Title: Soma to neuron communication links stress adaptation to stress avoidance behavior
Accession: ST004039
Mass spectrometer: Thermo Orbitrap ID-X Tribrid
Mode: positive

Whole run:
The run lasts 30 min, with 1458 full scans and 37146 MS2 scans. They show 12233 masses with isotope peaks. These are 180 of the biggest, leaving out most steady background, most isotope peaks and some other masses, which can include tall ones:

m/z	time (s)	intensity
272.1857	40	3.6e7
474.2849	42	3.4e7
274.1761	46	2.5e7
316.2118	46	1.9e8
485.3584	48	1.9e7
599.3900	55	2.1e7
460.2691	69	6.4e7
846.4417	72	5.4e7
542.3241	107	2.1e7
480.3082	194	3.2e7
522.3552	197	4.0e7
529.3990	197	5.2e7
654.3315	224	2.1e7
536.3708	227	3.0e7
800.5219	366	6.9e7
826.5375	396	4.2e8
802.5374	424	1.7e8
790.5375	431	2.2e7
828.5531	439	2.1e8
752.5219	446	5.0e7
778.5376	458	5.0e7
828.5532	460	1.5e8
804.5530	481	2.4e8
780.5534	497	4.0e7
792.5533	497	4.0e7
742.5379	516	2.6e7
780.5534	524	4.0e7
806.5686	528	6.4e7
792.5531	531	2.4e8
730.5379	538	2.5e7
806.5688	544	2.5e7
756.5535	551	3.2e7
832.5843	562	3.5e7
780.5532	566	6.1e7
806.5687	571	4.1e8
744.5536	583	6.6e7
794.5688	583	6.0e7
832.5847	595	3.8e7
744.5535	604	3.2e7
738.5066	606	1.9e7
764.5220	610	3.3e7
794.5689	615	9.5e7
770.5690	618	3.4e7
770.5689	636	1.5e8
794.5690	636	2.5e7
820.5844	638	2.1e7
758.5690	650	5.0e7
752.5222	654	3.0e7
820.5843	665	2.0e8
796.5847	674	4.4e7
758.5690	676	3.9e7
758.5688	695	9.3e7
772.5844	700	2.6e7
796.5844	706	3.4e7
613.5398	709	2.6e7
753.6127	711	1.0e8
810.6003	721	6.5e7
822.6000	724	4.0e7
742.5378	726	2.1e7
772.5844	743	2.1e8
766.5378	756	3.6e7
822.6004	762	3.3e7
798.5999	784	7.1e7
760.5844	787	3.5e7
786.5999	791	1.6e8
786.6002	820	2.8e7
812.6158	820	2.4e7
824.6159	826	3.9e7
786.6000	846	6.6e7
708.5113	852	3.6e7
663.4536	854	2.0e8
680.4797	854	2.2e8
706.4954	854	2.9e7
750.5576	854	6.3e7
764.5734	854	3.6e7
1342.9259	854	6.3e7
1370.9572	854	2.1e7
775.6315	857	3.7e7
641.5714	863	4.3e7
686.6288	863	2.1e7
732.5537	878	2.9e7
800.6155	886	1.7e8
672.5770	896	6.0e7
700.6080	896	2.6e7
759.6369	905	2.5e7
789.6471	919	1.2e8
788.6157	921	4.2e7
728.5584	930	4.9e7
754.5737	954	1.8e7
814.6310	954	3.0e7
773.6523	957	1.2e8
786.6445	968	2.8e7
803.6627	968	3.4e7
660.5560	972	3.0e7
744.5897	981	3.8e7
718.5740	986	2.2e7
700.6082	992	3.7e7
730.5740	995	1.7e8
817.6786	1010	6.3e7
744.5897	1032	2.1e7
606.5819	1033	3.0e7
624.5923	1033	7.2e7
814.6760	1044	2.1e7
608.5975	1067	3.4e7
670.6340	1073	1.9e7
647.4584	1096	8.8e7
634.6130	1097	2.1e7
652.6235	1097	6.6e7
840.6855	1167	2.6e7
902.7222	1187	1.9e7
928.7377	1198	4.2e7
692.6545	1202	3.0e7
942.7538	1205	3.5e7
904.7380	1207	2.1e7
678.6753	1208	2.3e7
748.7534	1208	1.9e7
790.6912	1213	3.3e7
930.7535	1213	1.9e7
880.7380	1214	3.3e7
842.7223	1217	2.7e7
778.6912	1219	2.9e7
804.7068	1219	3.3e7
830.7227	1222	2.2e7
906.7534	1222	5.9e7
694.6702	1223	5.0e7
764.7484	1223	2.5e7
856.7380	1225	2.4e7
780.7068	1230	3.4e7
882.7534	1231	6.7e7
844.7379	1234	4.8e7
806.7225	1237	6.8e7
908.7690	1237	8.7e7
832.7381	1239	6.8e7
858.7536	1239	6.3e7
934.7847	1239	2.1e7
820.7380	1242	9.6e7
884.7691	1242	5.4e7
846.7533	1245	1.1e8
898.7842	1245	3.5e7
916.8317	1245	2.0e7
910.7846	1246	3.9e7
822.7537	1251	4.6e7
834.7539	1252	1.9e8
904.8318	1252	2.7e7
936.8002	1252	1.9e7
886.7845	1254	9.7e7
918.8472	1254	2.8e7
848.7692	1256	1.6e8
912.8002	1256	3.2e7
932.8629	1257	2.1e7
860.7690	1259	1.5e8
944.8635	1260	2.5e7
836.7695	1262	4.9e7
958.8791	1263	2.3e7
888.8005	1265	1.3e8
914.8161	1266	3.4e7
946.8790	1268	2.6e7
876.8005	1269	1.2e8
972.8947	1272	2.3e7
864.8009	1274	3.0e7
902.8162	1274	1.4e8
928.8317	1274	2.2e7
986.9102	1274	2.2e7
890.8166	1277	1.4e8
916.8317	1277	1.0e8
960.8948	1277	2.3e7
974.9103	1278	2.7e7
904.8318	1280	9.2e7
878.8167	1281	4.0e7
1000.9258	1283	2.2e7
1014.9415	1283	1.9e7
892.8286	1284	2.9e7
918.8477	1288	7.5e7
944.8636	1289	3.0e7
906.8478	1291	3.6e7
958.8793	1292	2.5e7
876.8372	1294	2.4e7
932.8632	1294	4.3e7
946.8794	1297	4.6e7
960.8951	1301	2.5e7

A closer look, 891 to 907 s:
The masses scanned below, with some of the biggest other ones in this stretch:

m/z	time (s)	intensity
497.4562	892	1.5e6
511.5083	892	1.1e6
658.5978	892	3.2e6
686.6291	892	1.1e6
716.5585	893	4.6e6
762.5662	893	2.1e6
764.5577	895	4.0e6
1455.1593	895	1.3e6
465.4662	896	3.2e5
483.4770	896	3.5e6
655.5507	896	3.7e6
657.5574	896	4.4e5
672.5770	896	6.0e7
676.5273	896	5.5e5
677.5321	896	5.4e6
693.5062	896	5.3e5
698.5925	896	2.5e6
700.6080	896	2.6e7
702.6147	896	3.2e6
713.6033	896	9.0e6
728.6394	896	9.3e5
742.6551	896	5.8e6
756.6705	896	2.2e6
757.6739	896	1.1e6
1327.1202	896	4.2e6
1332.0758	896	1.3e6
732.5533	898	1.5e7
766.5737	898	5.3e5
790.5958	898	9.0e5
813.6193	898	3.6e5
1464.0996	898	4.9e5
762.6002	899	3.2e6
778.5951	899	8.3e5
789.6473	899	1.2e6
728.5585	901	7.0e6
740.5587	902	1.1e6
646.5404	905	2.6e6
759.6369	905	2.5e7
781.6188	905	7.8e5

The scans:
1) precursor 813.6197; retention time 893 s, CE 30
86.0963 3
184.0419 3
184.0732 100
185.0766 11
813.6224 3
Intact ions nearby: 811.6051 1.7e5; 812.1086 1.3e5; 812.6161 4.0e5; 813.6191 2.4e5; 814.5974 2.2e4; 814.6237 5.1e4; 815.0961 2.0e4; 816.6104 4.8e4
Lipid PC 38:3 (C46H86NO8P, [M+H]+); chains and positions are not fixed. The selected precursor is its M+1 isotope peak. Estimated probability 0.92.

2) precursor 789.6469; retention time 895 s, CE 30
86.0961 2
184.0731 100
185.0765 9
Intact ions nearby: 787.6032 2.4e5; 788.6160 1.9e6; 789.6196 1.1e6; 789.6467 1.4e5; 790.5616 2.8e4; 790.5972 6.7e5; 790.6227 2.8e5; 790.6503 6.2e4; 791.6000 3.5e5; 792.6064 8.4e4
Best ion formula, uncertain: C44H90N2O7P+. Estimated probability 0.78. The spectrum may be mixed.
Peaks: m/z 184.0731 C5H15NO4P+

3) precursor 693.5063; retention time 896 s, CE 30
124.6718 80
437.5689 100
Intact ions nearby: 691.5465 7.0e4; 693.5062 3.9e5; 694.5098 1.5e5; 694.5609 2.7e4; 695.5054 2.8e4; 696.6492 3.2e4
Best ion formula, uncertain: C39H74KO7+. This ion alone may not settle the call. Some main peaks are unassigned, so the spectrum may be mixed.

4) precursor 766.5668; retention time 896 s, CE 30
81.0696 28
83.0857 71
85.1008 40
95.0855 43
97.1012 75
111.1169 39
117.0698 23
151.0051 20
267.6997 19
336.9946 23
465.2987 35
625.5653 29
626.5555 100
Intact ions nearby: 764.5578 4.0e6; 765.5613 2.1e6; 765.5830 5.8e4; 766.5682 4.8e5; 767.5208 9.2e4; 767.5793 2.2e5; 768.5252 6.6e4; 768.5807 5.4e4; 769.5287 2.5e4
Low-mass fragments fit 117.0698 C9H9+, 111.1169 C8H15+, 97.1012 C7H13+, 95.0855 C7H11+, 85.1008 C6H13+, 83.0857 C6H11+, 81.0696 C6H9+. No confident formula. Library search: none.

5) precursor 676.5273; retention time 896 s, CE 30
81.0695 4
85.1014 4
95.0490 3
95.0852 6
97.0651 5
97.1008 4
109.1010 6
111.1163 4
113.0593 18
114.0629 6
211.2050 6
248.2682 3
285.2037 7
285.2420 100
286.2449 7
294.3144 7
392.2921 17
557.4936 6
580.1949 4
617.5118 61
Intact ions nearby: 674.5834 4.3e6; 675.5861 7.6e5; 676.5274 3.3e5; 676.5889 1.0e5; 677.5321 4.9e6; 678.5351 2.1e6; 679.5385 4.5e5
Low-mass fragments fit 113.0593 C6H9O2+, 109.1010 C8H13+, 95.0852 C7H11+. No confident formula. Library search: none. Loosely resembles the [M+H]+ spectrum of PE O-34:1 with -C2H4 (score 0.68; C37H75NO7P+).

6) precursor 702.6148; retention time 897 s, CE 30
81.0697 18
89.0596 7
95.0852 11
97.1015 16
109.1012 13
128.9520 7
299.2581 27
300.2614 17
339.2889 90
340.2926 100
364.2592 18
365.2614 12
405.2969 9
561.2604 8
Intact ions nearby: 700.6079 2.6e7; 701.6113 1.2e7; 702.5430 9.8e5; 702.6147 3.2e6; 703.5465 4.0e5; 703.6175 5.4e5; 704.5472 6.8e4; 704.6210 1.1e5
Best ion formula, uncertain: C41H82NO7+. The selected precursor is its M+2 isotope peak. Estimated probability 0.65.

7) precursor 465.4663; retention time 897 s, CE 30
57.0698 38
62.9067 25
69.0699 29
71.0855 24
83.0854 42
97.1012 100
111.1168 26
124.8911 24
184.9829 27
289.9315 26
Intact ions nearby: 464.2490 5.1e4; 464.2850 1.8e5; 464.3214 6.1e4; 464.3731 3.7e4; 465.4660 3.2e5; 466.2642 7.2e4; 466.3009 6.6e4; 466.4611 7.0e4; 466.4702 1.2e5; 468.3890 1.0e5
Best ion formula, uncertain: C31H61O2+. Estimated probability 0.62.
Peaks: m/z 111.1168 C8H15+ | m/z 97.1012 C7H13+ | m/z 83.0854 C6H11+ | m/z 71.0855 C5H11+ | m/z 69.0699 C5H9+ | m/z 57.0698 C4H9+

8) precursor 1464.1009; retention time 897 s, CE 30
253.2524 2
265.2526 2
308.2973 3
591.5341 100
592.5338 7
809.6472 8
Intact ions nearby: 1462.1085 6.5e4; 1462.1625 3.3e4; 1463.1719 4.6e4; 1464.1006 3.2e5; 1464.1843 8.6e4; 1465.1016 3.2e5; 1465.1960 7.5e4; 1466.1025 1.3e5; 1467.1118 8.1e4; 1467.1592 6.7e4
Composition C80H157N2O16P2+; not identified further. This ion alone may not settle the call. Some main peaks are unassigned, so the spectrum may be mixed.

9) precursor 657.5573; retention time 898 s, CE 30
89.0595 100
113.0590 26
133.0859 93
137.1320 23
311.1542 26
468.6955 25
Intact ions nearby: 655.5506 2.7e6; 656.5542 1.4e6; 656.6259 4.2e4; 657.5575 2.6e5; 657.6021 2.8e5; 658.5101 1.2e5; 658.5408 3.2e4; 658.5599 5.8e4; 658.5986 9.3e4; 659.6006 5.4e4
Low-mass fragments fit 137.1320 C10H17+, 133.0859 C6H13O3+, 113.0590 C6H9O2+, 89.0595 C4H9O2+. Often a marker: 133.0859 (polyethylene glycol unit), 89.0595 (polyethylene glycol unit); isomers are possible. No confident formula. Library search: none. The spectrum may be mixed.

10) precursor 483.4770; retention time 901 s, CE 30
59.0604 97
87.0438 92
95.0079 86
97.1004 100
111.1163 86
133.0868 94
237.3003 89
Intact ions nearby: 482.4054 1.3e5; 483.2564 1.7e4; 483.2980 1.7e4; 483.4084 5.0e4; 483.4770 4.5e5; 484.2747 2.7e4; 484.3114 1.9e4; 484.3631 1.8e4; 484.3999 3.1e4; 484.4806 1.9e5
Best ion formula, uncertain: C31H63O3+. This scan alone may not settle the call.

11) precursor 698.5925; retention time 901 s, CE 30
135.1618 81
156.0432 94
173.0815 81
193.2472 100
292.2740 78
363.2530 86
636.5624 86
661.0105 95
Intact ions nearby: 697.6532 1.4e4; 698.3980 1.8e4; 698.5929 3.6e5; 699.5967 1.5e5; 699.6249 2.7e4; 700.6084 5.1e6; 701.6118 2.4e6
Best ion formula, uncertain: C41H80NO7+. This scan alone may not settle the call.

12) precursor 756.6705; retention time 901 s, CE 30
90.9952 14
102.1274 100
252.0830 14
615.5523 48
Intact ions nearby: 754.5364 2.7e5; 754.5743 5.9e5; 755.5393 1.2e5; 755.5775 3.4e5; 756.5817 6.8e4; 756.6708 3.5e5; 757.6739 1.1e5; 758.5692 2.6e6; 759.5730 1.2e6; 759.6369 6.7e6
Best ion formula, uncertain: C45H90NO7+. This scan alone may not settle the call. Estimated probability 0.72.

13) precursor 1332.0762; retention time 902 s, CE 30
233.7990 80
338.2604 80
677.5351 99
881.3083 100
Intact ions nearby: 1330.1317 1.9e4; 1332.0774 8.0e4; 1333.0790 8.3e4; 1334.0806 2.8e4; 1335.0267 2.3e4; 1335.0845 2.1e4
Appears at about the same time as scan 3, and the two masses fit one molecule, C39H74O7, as [M+K]+ there and [2M+Na]+ here. That would make the ion C78H148NaO14+.

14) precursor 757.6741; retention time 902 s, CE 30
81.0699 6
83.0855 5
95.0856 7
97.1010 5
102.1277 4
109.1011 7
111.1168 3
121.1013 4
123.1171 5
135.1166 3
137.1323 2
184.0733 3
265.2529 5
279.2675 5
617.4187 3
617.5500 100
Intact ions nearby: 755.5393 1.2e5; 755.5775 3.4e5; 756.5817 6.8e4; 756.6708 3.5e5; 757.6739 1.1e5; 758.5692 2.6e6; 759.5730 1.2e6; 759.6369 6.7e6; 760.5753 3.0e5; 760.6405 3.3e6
Best ion formula, uncertain: C45H90NO7+. The selected precursor is its M+1 isotope peak.

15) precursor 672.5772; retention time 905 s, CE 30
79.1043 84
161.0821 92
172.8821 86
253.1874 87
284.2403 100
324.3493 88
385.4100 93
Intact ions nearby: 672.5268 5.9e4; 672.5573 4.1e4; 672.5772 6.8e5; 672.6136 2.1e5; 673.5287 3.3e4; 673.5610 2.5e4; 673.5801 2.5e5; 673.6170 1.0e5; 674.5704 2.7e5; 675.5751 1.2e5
Elutes with scan 3, and together they fit one molecule, C39H74O7, as [M+K]+ there and [M+NH4]+ here. That would make the ion C39H78NO7+.

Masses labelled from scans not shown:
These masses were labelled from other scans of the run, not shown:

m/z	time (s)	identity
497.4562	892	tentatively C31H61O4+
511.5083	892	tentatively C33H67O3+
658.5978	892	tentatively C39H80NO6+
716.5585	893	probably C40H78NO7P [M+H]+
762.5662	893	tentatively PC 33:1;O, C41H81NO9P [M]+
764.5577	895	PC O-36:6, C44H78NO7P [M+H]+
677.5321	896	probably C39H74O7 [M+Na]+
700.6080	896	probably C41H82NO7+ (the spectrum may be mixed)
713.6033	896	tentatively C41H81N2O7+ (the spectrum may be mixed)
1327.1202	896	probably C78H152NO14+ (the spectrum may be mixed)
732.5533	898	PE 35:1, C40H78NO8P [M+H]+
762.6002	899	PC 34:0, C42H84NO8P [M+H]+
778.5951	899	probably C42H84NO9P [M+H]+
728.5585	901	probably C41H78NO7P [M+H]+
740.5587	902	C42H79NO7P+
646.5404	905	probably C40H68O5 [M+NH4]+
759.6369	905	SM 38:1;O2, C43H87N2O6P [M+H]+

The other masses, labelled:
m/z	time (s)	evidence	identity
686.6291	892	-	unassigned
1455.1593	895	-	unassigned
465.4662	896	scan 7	tentatively C31H61O2+
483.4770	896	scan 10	tentatively C31H63O3+
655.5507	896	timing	probably [M+H]+ of the molecule that gives 677.5321 (C39H74O7)
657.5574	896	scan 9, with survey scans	probably an isotope peak of 655.5507
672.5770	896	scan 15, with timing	probably [M+NH4]+ of the molecule that gives 677.5321 (C39H74O7)
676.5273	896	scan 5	unassigned
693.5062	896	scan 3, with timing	probably [M+K]+ of the molecule that gives 677.5321 (C39H74O7)
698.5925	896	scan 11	tentatively C41H80NO7+
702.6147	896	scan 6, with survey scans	probably an isotope peak of 700.6080
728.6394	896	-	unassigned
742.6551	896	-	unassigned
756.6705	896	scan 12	tentatively C45H90NO7+
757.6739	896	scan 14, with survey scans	probably an isotope peak of 756.6705
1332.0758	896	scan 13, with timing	probably [2M+Na]+ of the molecule that gives 677.5321 (C39H74O7)
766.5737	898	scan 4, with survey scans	probably an isotope peak of 764.5577
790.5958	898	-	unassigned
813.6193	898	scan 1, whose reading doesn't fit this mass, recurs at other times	unassigned (perhaps background, or a peak's tail)
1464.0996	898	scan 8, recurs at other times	probably C80H157N2O16P2+ (the spectrum may be mixed) (perhaps background, or a peak's tail)
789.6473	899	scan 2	tentatively C44H90N2O7P+ (the spectrum may be mixed)
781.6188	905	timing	probably [M+Na]+ of the molecule that gives 759.6369 (SM 38:1;O2)

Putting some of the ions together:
- At 896 s, 5 masses probably come from one molecule, C39H74O7: 677.5321 [M+Na]+, 655.5507 [M+H]+, 672.5770 [M+NH4]+, 693.5062 [M+K]+ and 1332.0758 [2M+Na]+.
- At 905 s, 2 masses probably come from one molecule, SM 38:1;O2 (C43H87N2O6P): 759.6369 [M+H]+ and 781.6188 [M+Na]+.